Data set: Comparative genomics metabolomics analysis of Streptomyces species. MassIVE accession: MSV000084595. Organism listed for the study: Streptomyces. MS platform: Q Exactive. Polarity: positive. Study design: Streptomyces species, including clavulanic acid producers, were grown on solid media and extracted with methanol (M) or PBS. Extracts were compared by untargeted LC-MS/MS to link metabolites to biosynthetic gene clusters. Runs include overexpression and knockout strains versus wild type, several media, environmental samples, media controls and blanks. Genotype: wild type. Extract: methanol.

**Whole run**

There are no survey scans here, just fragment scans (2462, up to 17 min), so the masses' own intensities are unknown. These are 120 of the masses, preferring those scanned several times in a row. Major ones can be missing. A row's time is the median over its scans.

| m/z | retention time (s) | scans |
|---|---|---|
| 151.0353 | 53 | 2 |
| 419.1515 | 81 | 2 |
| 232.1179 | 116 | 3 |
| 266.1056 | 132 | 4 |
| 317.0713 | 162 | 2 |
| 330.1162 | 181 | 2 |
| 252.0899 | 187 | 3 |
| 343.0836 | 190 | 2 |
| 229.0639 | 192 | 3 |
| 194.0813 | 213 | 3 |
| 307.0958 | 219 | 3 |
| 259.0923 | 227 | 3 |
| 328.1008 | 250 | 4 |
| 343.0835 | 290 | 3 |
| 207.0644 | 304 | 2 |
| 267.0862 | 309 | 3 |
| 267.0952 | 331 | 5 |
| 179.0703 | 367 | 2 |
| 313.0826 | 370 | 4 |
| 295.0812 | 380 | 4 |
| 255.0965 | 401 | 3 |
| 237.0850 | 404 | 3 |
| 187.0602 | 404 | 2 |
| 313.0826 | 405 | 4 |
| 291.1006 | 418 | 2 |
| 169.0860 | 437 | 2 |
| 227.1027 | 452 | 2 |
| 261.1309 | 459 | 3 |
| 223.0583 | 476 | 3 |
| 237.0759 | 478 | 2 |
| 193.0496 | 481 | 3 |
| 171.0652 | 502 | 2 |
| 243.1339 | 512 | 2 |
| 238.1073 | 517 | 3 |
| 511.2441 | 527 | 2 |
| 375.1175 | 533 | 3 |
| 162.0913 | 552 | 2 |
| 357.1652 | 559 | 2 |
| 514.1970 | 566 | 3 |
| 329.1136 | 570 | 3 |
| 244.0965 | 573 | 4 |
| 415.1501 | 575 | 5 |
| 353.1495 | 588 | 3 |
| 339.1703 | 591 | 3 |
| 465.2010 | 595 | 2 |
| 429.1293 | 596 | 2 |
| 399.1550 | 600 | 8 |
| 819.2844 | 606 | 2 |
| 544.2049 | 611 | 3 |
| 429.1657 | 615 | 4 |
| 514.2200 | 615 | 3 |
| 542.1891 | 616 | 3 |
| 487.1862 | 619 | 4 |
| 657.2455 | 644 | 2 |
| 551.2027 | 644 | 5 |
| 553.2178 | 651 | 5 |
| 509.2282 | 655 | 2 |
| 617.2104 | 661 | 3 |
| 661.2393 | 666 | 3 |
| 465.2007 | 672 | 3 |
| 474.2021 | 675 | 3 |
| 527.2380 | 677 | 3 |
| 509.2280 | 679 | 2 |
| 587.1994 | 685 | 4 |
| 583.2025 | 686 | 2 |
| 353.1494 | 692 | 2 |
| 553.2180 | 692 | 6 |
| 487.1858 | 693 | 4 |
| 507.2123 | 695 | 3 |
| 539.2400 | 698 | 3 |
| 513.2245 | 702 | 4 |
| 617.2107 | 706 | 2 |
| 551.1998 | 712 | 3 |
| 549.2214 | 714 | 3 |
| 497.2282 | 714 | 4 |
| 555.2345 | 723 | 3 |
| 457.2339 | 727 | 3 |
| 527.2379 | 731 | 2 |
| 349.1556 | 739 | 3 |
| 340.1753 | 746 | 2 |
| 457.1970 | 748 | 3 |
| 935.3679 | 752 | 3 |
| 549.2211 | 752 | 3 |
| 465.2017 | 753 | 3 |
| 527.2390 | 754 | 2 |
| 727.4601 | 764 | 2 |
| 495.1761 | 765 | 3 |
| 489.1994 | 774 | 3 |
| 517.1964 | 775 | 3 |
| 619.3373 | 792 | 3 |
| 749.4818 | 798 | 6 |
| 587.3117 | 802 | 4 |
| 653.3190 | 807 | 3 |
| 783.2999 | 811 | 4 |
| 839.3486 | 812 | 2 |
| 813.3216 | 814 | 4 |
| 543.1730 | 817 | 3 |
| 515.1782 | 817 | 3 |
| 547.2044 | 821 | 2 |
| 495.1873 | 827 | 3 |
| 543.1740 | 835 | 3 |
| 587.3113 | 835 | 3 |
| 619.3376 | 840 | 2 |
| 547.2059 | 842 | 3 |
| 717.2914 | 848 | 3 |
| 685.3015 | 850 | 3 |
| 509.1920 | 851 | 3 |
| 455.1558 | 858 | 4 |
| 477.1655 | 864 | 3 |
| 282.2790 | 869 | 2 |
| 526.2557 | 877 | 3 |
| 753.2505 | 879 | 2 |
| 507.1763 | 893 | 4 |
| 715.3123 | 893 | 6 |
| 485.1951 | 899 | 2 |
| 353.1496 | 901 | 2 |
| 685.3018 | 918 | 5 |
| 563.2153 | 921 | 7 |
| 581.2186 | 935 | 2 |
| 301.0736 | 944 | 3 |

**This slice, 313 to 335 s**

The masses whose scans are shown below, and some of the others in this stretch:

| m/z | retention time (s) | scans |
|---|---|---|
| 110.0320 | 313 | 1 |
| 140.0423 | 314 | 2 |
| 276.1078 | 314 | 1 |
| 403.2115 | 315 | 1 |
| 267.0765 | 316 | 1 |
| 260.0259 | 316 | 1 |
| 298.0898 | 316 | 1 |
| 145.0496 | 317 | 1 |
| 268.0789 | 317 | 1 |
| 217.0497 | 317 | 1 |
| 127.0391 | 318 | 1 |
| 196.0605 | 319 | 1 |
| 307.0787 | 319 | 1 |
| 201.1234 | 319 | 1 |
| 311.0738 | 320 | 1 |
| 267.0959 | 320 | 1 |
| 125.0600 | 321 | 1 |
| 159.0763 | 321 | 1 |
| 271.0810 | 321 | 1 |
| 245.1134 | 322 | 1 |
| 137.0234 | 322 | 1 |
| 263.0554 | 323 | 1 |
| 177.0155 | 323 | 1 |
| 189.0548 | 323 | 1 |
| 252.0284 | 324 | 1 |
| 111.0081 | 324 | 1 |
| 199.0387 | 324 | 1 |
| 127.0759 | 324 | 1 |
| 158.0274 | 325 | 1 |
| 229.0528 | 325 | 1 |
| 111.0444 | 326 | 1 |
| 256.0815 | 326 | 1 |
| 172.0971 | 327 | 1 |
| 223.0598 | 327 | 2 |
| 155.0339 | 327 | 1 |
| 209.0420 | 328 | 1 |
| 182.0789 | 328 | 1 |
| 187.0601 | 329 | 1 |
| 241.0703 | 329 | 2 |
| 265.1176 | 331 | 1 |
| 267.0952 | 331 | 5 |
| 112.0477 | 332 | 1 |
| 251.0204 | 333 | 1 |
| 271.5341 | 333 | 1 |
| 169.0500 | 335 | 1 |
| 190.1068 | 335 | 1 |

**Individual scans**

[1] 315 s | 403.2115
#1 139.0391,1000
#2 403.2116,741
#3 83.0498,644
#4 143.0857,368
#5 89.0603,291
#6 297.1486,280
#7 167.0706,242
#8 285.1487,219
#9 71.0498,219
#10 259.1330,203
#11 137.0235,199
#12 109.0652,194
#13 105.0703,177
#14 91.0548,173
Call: C23H30O6, seen as [M+H]+. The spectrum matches Citreoviridin, c1(C)c(OC)cc(=O)oc1C=CC=CC=CC(C)=CC1(C)OC(C)C(C)(O)C1O (MSI level 2). Alternative with the same formula: Citreoviridin 1b (COc1cc(C=CC=CC=CC(C)=CC2(C)OC(C)C(C)(O)C2O)oc(=O)c1C). (Organoheterocyclic compounds > Pyrans).
Annotated peaks: 403.2116 C23H31O6+ precursor; 297.1486 C19H21O3+; 285.1487 C18H21O3+; 259.1330 C16H19O3+; 167.0706 C9H11O3+; 143.0857 C11H11+; 139.0391 C7H7O3+; 109.0652 C7H9O+; 105.0703 C8H9+; 91.0548 C7H7+; 83.0498 C5H7O+; 71.0498 C4H7O+

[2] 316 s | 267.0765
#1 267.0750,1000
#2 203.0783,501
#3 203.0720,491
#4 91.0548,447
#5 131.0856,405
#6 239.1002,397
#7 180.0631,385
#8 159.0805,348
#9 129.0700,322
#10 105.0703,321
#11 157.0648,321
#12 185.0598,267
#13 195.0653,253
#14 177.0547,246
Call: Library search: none. No formula scored well. Fragments with one fitting formula: 159.0805 C11H11O+, 157.0648 C11H9O+, 131.0856 C10H11+, 129.0700 C10H9+, 105.0703 C8H9+, 91.0548 C7H7+. Often a marker: 91.0548 (benzyl or tropylium); isomers are possible.

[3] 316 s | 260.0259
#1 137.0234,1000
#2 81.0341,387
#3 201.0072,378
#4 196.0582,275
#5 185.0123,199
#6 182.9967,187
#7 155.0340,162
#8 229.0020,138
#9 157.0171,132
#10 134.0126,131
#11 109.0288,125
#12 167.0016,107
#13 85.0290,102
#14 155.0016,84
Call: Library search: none. No formula scored well. Fragments with one fitting formula: 155.0340 C7H7O4+.

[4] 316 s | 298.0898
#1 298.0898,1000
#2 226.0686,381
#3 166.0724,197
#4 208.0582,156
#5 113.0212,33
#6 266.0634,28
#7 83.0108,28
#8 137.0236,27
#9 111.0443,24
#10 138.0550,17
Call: C11H17NNaO7+; most likely C11H17NO7 as [M+Na]+. No structure assigned. (p = 0.83).
Annotated peaks: 298.0898 C11H17NNaO7+ precursor; 266.0634 C10H13NNaO6+ loss of CH4O; 226.0686 C8H13NNaO5+ loss of C3H4O2; 208.0582 C8H11NNaO4+ loss of C3H6O3; 138.0550 C7H8NO2+; 137.0236 C7H5O3+; 113.0212 C3H6NaO3+; 111.0443 C6H7O2+; 83.0108 C2H4NaO2+
Structure candidates for C11H17NO7 [M+Na]+, most likely first: CC(O)=NC1C2OCC(O2)C(O)C1OC(C)C(=O)O, p=29%; CC(=O)NC1C2COC(O2)C(O)C1OC(C)C(=O)O, p=7%; C=CC(=O)N(C(C)=O)C1C(O)OC(CO)C(O)C1O, p=4%; something else, p=60%

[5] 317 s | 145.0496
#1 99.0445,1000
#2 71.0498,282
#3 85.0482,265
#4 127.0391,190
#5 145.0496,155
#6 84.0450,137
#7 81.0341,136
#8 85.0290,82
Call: Ion formula C6H9O4+; adduct and structure open. (p = 1.00).
Annotated peaks: 145.0496 C6H9O4+ precursor; 127.0391 C6H7O3+ loss of H2O; 99.0445 C5H7O2+ loss of CH2O2; 85.0290 C4H5O2+ loss of C2H4O2; 81.0341 C5H5O+ loss of CH2O2 + H2O; 71.0498 C4H7O+ loss of C2H2O3

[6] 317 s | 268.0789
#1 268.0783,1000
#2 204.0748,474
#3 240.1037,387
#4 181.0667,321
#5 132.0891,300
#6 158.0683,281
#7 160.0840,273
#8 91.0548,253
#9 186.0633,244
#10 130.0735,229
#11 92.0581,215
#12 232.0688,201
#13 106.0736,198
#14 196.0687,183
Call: Ion formula probably C10H15NNaO6+. Another ion of the same compound would help confirm this.

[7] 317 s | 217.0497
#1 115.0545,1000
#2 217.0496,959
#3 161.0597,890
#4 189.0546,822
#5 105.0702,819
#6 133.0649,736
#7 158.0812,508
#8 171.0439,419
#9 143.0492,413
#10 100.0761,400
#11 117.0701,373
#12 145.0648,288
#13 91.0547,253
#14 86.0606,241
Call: Ion formula C12H9O4+; adduct and structure open. (p = 0.99).
Annotated peaks: 217.0496 C12H9O4+ precursor; 189.0546 C11H9O3+ loss of CO; 171.0439 C11H7O2+ loss of CH2O2; 161.0597 C10H9O2+ loss of C2O2; 145.0648 C10H9O+ loss of C2O3; 143.0492 C10H7O+ loss of C2H2O3; 133.0649 C9H9O+ loss of C3O3; 117.0701 C9H9+ loss of C3O4; 115.0545 C9H7+

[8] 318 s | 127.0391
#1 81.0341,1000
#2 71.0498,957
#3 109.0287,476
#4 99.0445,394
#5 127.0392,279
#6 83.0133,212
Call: Ion formula C6H7O3+; adduct and structure open. (p = 1.00).
Annotated peaks: 127.0392 C6H7O3+ precursor; 109.0287 C6H5O2+ loss of H2O; 99.0445 C5H7O2+ loss of CO; 83.0133 C4H3O2+ loss of C2H4O; 81.0341 C5H5O+ loss of CH2O2; 71.0498 C4H7O+ loss of C2O2

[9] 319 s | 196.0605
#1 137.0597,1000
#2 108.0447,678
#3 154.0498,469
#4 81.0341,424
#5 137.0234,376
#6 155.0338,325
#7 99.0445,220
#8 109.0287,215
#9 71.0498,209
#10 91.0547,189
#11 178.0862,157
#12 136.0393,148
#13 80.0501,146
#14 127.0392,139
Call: Ion formula C9H10NO4+; adduct and structure open. (p = 1.00).
Annotated peaks: 155.0338 C7H7O4+ loss of C2H3N; 154.0498 C7H8NO3+ loss of C2H2O; 137.0597 C8H9O2+ loss of CHNO2; 137.0234 C7H5O3+ loss of C2H5NO; 136.0393 C7H6NO2+ loss of C2H4O2; 127.0392 C6H7O3+ loss of C3H3NO; 109.0287 C6H5O2+ loss of C3H5NO2; 108.0447 C6H6NO+ loss of C3H4O3; 99.0445 C5H7O2+ loss of C4H3NO2; 91.0547 C7H7+; 81.0341 C5H5O+; 80.0501 C5H6N+; 71.0498 C4H7O+

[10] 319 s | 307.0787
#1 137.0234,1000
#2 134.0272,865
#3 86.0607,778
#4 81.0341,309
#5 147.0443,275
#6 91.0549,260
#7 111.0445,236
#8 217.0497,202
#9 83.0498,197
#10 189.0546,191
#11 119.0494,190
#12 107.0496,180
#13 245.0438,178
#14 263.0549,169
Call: Ion formula probably C13H16NaO7+. Another ion of the same compound would help confirm this. (p = 0.55).
Annotated peaks: 217.0497 C12H9O4+; 189.0546 C11H9O3+; 147.0443 C9H7O2+; 137.0234 C7H5O3+; 119.0494 C8H7O+; 111.0445 C6H7O2+; 107.0496 C7H7O+; 91.0549 C7H7+; 83.0498 C5H7O+; 81.0341 C5H5O+

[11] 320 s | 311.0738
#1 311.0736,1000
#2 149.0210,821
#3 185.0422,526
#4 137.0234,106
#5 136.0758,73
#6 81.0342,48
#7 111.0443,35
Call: C12H16NaO8+; most likely C12H16O8 as [M+Na]+. No structure assigned. (p = 0.97).
Annotated peaks: 311.0736 C12H16NaO8+ precursor; 185.0422 C6H10NaO5+; 149.0210 C6H6NaO3+; 137.0234 C7H5O3+; 111.0443 C6H7O2+; 81.0342 C5H5O+
Structure candidates for C12H16O8 [M+Na]+, most likely first: Glucosylisomaltol, CC(=O)c1occc1OC1OC(CO)C(O)C(O)C1O, p=10%; Cc1occc(=O)c1OC1OC(CO)C(O)C(O)C1O, p=9%; something else, p=81%

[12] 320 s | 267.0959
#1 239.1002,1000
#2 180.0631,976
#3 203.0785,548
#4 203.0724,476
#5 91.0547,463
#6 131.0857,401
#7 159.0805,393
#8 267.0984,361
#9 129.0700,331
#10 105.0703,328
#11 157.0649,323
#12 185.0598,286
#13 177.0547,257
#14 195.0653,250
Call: C10H16N2NaO5+; most likely C10H16N2O5 as [M+Na]+. No structure assigned. Another ion of the same compound would help confirm this. (p = 0.70).
Annotated peaks: 267.0984 C10H16N2NaO5+ precursor; 239.1002 C9H16N2NaO4+ loss of CO; 195.0653 C10H11O4+; 180.0631 C7H11NNaO3+ loss of C3H5NO2; 177.0547 C10H9O3+; 131.0857 C10H11+; 129.0700 C10H9+; 105.0703 C8H9+; 91.0547 C7H7+

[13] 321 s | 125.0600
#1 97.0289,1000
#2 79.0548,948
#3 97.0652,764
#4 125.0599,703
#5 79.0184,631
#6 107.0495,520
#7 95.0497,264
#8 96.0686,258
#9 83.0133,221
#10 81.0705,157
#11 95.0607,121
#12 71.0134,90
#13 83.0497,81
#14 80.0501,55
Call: Ion formula C7H9O2+; adduct and structure open. (p = 1.00).
Annotated peaks: 125.0599 C7H9O2+ precursor; 107.0495 C7H7O+ loss of H2O; 97.0652 C6H9O+ loss of CO; 97.0289 C5H5O2+ loss of C2H4; 95.0497 C6H7O+ loss of CH2O; 83.0497 C5H7O+ loss of C2H2O; 83.0133 C4H3O2+ loss of C3H6; 81.0705 C6H9+ loss of CO2; 79.0548 C6H7+ loss of CH2O2; 79.0184 C5H3O+ loss of C2H6O; 71.0134 C3H3O2+ loss of C4H6

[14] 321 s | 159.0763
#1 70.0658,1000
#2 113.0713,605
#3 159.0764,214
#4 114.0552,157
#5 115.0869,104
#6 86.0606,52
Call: C6H11N2O3+; most likely C6H10N2O3 as [M+H]+. No structure assigned. (p = 0.86). Class: Carboxylic acids and derivatives.
Annotated peaks: 159.0764 C6H11N2O3+ precursor; 115.0869 C5H11N2O+ loss of CO2; 114.0552 C5H8NO2+ loss of CH3NO; 113.0713 C5H9N2O+ loss of CH2O2; 86.0606 C4H8NO+ loss of C2H3NO2; 70.0658 C4H8N+ loss of C2H3NO3
Structure candidates for C6H10N2O3 [M+H]+, most likely first: NC(CCCN=C=O)C(=O)O (in silico), p=9%; 2-oxo-1,3-diazepane-4-carboxylic acid, O=C1NCCCC(C(=O)O)N1, p=7%; something else, p=84%

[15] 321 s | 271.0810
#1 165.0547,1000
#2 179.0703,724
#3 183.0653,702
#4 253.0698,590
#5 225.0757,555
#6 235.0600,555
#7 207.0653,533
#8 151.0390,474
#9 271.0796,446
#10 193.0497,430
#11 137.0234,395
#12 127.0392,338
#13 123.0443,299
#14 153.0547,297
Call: C12H15O7+; most likely C12H14O7 as [M+H]+. No structure assigned. (p = 0.87).
Annotated peaks: 271.0796 C12H15O7+ precursor; 235.0600 C12H11O5+ loss of 2 H2O; 225.0757 C11H13O5+ loss of CH2O2; 207.0653 C11H11O4+ loss of CH2O2 + H2O; 193.0497 C10H9O4+ loss of C2H6O3; 183.0653 C9H11O4+ loss of C3H4O3; 179.0703 C10H11O3+ loss of C2H4O4; 165.0547 C9H9O3+; 153.0547 C8H9O3+; 151.0390 C8H7O3+; 137.0234 C7H5O3+; 127.0392 C6H7O3+; 123.0443 C7H7O2+

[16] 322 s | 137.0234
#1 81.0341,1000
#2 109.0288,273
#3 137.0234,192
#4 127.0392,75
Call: Ion formula C7H5O3+; adduct and structure open. (p = 1.00).
Annotated peaks: 137.0234 C7H5O3+ precursor; 109.0288 C6H5O2+ loss of CO; 81.0341 C5H5O+ loss of C2O2

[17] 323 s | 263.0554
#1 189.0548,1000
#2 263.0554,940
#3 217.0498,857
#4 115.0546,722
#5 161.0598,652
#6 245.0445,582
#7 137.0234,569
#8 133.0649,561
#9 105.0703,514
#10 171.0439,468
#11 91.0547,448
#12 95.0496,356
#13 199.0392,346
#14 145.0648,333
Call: Ion formula C13H11O6+; adduct and structure open. (p = 0.98).
Annotated peaks: 263.0554 C13H11O6+ precursor; 245.0445 C13H9O5+ loss of H2O; 217.0498 C12H9O4+ loss of CH2O2; 199.0392 C12H7O3+ loss of CH2O2 + H2O; 189.0548 C11H9O3+ loss of C2H2O3; 171.0439 C11H7O2+ loss of C2H4O4; 161.0598 C10H9O2+; 145.0648 C10H9O+; 137.0234 C7H5O3+; 133.0649 C9H9O+; 115.0546 C9H7+; 95.0496 C6H7O+; 91.0547 C7H7+

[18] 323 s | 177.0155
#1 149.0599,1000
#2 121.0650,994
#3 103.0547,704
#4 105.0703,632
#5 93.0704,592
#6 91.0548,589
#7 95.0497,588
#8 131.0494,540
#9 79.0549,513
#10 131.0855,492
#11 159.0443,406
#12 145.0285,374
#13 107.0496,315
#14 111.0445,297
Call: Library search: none. No formula scored well.

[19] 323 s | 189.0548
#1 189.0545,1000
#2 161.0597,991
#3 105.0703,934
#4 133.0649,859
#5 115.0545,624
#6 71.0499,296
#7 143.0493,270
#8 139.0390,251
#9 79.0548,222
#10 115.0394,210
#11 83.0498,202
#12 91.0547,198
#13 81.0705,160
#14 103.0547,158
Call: Ion formula C11H9O3+; adduct and structure open. (p = 0.99).
Annotated peaks: 189.0545 C11H9O3+ precursor; 161.0597 C10H9O2+ loss of CO; 143.0493 C10H7O+ loss of CH2O2; 139.0390 C7H7O3+ loss of C4H2; 133.0649 C9H9O+ loss of C2O2; 115.0545 C9H7+ loss of C2H2O3; 105.0703 C8H9+ loss of C3O3; 103.0547 C8H7+ loss of C3H2O3; 91.0547 C7H7+ loss of C4H2O3

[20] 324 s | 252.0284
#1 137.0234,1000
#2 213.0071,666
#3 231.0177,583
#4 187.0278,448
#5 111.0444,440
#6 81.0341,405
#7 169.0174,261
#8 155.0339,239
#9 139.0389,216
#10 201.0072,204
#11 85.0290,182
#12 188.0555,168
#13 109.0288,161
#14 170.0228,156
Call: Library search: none. No formula scored well. Fragments with one fitting formula: 155.0339 C7H7O4+, 139.0389 C7H7O3+, 137.0234 C7H5O3+, 111.0444 C6H7O2+, 109.0288 C6H5O2+, 85.0290 C4H5O2+, 81.0341 C5H5O+.

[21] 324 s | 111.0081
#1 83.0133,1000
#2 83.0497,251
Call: Ion formula probably C5H3O3+. May be an in-source fragment. (p = 0.80).
Annotated peaks: 83.0133 C4H3O2+ loss of CO

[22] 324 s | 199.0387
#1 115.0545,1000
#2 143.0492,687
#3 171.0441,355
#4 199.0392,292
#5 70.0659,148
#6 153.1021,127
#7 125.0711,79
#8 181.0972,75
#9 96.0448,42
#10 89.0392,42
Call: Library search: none. No formula scored well. Losses from the precursor: CO to 171.0441. Fragments with one fitting formula: 143.0492 C10H7O+, 115.0545 C9H7+.

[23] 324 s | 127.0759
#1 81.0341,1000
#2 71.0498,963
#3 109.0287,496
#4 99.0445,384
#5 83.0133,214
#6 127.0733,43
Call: C7H11O2+; most likely C7H10O2 as [M+H]+. No structure assigned. (p = 0.78).
Annotated peaks: 99.0445 C5H7O2+ loss of C2H4; 83.0133 C4H3O2+ loss of C3H8; 81.0341 C5H5O+ loss of C2H6O; 71.0498 C4H7O+ loss of C3H4O
Structure candidates for C7H10O2 [M+H]+, most likely first: 2-(Ethoxymethyl)furan, CCOCc1ccco1, p=34%; 6-heptynoic acid, C#CCCCCC(=O)O, p=8%; 3-propylcyclobutane-1,2-dione, CCCC1CC(=O)C1=O, p=3%; something else, p=55%

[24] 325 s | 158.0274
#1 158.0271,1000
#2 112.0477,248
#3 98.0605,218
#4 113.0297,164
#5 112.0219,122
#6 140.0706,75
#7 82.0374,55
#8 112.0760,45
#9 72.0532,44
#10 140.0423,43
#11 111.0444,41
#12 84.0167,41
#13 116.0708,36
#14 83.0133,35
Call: Ion formula probably C6H8NO2S+. This spectrum alone may not be enough to confirm it. (p = 0.54).
Annotated peaks: 158.0271 C6H8NO2S+ precursor; 112.0219 C5H6NS+ loss of CH2O2; 111.0444 C6H7O2+ loss of HNS; 98.0605 C5H8NO+ loss of COS; 83.0133 C4H3O2+ loss of C2H5NS
Structure candidates for C6H7NO2S [M+H]+, most likely first: Cc1ncsc1CC(=O)O, p=16%; 2-(1-methylidene-1,3-thiazol-5-yl)acetic acid, C=S1C=NC=C1CC(=O)O, p=3%; something else, p=81%

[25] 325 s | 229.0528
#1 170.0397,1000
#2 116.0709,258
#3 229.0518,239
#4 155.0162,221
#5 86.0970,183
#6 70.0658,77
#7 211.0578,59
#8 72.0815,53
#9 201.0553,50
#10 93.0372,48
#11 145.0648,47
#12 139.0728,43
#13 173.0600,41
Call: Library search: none. No formula scored well.

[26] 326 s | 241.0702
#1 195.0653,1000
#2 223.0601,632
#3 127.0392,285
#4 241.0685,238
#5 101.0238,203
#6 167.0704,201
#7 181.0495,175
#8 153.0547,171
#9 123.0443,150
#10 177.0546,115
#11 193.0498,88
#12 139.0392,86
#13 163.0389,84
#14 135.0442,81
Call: C11H13O6+; most likely C11H12O6 as [M+H]+. No structure assigned. (p = 0.97).
Annotated peaks: 241.0685 C11H13O6+ precursor; 223.0601 C11H11O5+ loss of H2O; 195.0653 C10H11O4+ loss of CH2O2; 193.0498 C10H9O4+ loss of CH4O2; 181.0495 C9H9O4+ loss of C2H4O2; 177.0546 C10H9O3+ loss of CH2O2 + H2O; 167.0704 C9H11O3+ loss of C2H2O3; 163.0389 C9H7O3+ loss of C2H6O3; 153.0547 C8H9O3+ loss of C3H4O3; 139.0392 C7H7O3+; 135.0442 C8H7O2+; 127.0392 C6H7O3+; 123.0443 C7H7O2+; 101.0238 C4H5O3+

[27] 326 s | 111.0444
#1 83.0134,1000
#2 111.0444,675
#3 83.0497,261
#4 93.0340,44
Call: Ion formula probably C6H7O2+. (p = 0.68).
Annotated peaks: 111.0444 C6H7O2+ precursor; 93.0340 C6H5O+ loss of H2O; 83.0497 C5H7O+ loss of CO; 83.0134 C4H3O2+ loss of C2H4

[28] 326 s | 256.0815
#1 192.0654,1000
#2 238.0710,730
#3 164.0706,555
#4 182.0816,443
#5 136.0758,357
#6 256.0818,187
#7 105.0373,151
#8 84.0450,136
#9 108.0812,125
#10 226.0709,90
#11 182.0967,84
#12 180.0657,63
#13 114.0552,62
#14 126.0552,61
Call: Ion formula C11H14NO6+; adduct and structure open. (p = 0.99). Class: Carboxylic acids and derivatives.
Annotated peaks: 256.0818 C11H14NO6+ precursor; 238.0710 C11H12NO5+ loss of H2O; 226.0709 C10H12NO5+ loss of CH2O; 192.0654 C10H10NO3+ loss of CH2O2 + H2O; 182.0816 C9H12NO3+ loss of C2H2O3; 180.0657 C9H10NO3+ loss of C2H4O3; 164.0706 C9H10NO2+ loss of C2H4O4; 136.0758 C8H10NO+; 126.0552 C6H8NO2+; 114.0552 C5H8NO2+; 108.0812 C7H10N+; 84.0450 C4H6NO+

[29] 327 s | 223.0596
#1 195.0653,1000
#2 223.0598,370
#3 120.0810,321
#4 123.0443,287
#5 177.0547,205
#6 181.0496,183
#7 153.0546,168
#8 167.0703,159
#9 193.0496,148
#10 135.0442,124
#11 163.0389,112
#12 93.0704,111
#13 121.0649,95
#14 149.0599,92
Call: Elutes with scan 26, and together they fit one molecule, C11H12O6, as [M+H]+ there and [M+H-H2O]+ here. From this scan alone: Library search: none. No formula scored well. Losses from the precursor: CO to 195.0653, CH2O to 193.0496, C2H2O to 181.0496, CH2O2 to 177.0547. Fragments with one fitting formula: 153.0546 C8H9O3+, 123.0443 C7H7O2+, 121.0649 C8H9O+, 93.0704 C7H9+.

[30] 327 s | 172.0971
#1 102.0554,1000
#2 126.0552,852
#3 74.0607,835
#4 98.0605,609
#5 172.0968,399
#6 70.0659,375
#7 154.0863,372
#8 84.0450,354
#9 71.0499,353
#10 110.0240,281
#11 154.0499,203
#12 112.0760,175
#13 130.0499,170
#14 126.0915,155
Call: C8H14NO3+; most likely C8H13NO3 as [M+H]+. No structure assigned. (p = 0.84).
Annotated peaks: 172.0968 C8H14NO3+ precursor; 154.0863 C8H12NO2+ loss of H2O; 130.0499 C5H8NO3+ loss of C3H6; 126.0915 C7H12NO+ loss of CH2O2; 126.0552 C6H8NO2+ loss of C2H6O; 112.0760 C6H10NO+ loss of C2H4O2; 110.0240 C5H4NO2+; 102.0554 C4H8NO2+ loss of C4H6O; 98.0605 C5H8NO+ loss of C3H6O2; 84.0450 C4H6NO+ loss of C4H8O2; 74.0607 C3H8NO+ loss of C5H6O2; 71.0499 C4H7O+; 70.0659 C4H8N+

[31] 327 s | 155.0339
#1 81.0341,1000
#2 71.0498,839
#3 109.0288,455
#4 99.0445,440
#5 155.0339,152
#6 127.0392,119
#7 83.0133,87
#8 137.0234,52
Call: Putatively patulin (C7H6O4, [M+H]+): C12=CC(=O)OC1=CCOC2O. (Pyrans).
Annotated peaks: 155.0339 C7H7O4+ precursor; 137.0234 C7H5O3+ loss of H2O; 127.0392 C6H7O3+ loss of CO; 109.0288 C6H5O2+ loss of CH2O2; 99.0445 C5H7O2+ loss of C2O2; 83.0133 C4H3O2+ loss of C3H4O2; 81.0341 C5H5O+ loss of C2H2O3; 71.0498 C4H7O+ loss of C3O3

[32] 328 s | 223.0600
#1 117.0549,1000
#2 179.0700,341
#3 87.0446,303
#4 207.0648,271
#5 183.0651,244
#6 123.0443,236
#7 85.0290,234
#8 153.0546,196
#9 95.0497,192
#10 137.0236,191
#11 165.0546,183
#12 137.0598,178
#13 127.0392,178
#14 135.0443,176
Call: Appears at about the same time as scan 26, and together they fit one molecule, C11H12O6, as [M+H]+ there and [M+H-H2O]+ here. Without that clue: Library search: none. No formula scored well. Losses from the precursor: CO2 to 179.0700, C3H2O3 to 137.0598. Fragments with one fitting formula: 153.0546 C8H9O3+, 127.0392 C6H7O3+, 123.0443 C7H7O2+, 117.0549 C5H9O3+, 95.0497 C6H7O+, 87.0446 C4H7O2+, 85.0290 C4H5O2+.

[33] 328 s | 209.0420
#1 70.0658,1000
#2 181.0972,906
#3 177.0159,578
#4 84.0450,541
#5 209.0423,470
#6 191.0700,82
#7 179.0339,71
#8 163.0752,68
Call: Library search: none. No formula scored well. Losses from the precursor: CH4O to 177.0159.

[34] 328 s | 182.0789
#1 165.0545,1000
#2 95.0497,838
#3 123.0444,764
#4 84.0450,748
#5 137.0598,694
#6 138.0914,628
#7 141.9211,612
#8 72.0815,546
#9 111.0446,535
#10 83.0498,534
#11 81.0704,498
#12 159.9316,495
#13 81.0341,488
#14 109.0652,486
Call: Ion formula probably C7H13NNaO3+. Another ion of the same compound would help confirm this. (p = 0.68).
Annotated peaks: 123.0444 C7H7O2+; 111.0446 C6H7O2+; 109.0652 C7H9O+; 95.0497 C6H7O+; 84.0450 C4H6NO+ loss of C3H7NaO2; 83.0498 C5H7O+ loss of C2H6NNaO2; 81.0704 C6H9+; 81.0341 C5H5O+; 72.0815 C4H10N+

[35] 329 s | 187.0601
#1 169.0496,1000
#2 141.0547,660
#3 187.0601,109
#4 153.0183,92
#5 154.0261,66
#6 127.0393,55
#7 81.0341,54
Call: C8H11O5+; most likely C8H10O5 as [M+H]+. No structure assigned. (p = 0.96).
Annotated peaks: 187.0601 C8H11O5+ precursor; 169.0496 C8H9O4+ loss of H2O; 153.0183 C7H5O4+; 141.0547 C7H9O3+ loss of CH2O2; 127.0393 C6H7O3+ loss of C2H4O2; 81.0341 C5H5O+

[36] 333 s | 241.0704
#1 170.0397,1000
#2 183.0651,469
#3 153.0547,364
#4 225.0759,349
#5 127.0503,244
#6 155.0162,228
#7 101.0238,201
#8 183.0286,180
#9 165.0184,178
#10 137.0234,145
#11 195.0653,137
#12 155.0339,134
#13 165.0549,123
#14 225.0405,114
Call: Ion formula probably C11H13O6+. (p = 0.63).
Annotated peaks: 225.0405 C10H9O6+ loss of CH4; 195.0653 C10H11O4+ loss of CH2O2; 183.0651 C9H11O4+ loss of C2H2O2; 183.0286 C8H7O5+ loss of C3H6O; 165.0549 C9H9O3+ loss of C2H4O3; 165.0184 C8H5O4+ loss of C3H8O2; 155.0339 C7H7O4+ loss of C4H6O2; 153.0547 C8H9O3+ loss of C3H4O3; 137.0234 C7H5O3+; 101.0238 C4H5O3+

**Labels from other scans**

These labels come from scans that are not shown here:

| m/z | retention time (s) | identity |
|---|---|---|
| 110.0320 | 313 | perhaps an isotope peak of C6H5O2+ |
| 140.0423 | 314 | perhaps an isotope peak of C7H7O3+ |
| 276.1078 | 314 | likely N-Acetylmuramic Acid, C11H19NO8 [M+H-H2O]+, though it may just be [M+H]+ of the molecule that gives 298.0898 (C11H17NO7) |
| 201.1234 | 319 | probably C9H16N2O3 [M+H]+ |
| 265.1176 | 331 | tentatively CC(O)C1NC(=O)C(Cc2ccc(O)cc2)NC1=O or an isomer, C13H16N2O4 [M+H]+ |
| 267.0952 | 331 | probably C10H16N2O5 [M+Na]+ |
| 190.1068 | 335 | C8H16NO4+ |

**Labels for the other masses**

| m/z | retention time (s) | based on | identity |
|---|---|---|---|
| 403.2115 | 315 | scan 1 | putatively Citreoviridin or an isomer, C23H30O6 [M+H]+ |
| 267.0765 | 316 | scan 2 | not assigned |
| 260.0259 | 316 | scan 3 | not assigned |
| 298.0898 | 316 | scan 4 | probably C11H17NO7 [M+Na]+ |
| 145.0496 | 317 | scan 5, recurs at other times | C6H9O4+ (perhaps background, or a peak's tail) |
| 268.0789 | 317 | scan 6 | tentatively C10H15NNaO6+ |
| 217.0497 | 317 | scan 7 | C12H9O4+ |
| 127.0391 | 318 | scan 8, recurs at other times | C6H7O3+ (perhaps background, or a peak's tail) |
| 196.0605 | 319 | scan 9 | C9H10NO4+ |
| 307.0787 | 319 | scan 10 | tentatively C13H16NaO7+ |
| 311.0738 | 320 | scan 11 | probably C12H16O8 [M+Na]+ |
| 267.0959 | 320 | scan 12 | probably C10H16N2O5 [M+Na]+ |
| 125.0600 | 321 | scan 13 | C7H9O2+ |
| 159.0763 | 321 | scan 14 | probably C6H10N2O3 [M+H]+ |
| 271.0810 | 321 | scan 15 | probably C12H14O7 [M+H]+ |
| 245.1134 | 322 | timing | probably [M+H]+ of the molecule that gives 267.0959 (C10H16N2O5) |
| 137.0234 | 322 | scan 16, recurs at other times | C7H5O3+ (perhaps background, or a peak's tail) |
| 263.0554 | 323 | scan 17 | C13H11O6+ |
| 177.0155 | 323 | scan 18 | not assigned |
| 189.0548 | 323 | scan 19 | C11H9O3+ |
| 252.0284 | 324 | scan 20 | not assigned |
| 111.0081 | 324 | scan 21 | tentatively C5H3O3+ |
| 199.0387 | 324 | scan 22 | not assigned |
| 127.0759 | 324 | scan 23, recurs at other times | probably C7H10O2 [M+H]+ (perhaps background, or a peak's tail) |
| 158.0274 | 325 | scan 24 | tentatively C6H8NO2S+ |
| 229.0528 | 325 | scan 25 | not assigned |
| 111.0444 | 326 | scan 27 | tentatively C6H7O2+ |
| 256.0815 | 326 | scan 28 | C11H14NO6+ |
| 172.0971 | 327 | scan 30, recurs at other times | probably C8H13NO3 [M+H]+ (perhaps background, or a peak's tail) |
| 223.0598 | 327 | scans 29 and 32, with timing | probably [M+H-H2O]+ of the molecule that gives 241.0703 (C11H12O6) |
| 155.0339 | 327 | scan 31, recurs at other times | putatively patulin, C7H6O4 [M+H]+ (perhaps background, or a peak's tail) |
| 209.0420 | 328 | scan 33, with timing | probably [M+Na]+ of the molecule that gives 187.0601 (C8H10O5) |
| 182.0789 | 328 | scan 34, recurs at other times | tentatively C7H13NNaO3+ (perhaps background, or a peak's tail) |
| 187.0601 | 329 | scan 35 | probably C8H10O5 [M+H]+ |
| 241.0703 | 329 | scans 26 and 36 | probably C11H12O6 [M+H]+ |
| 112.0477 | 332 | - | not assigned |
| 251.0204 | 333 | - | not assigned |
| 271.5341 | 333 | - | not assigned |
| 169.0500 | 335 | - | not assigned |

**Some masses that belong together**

- At 320 s, 2 masses probably come from one molecule, C10H16N2O5: 267.0959 [M+Na]+ and 245.1134 [M+H]+.
- At 329 s, 2 masses probably come from one molecule, C8H10O5: 187.0601 [M+H]+ and 209.0420 [M+Na]+.
- At 329 s, 2 masses probably come from one molecule, C11H12O6: 241.0703 [M+H]+ and 223.0598 [M+H-H2O]+.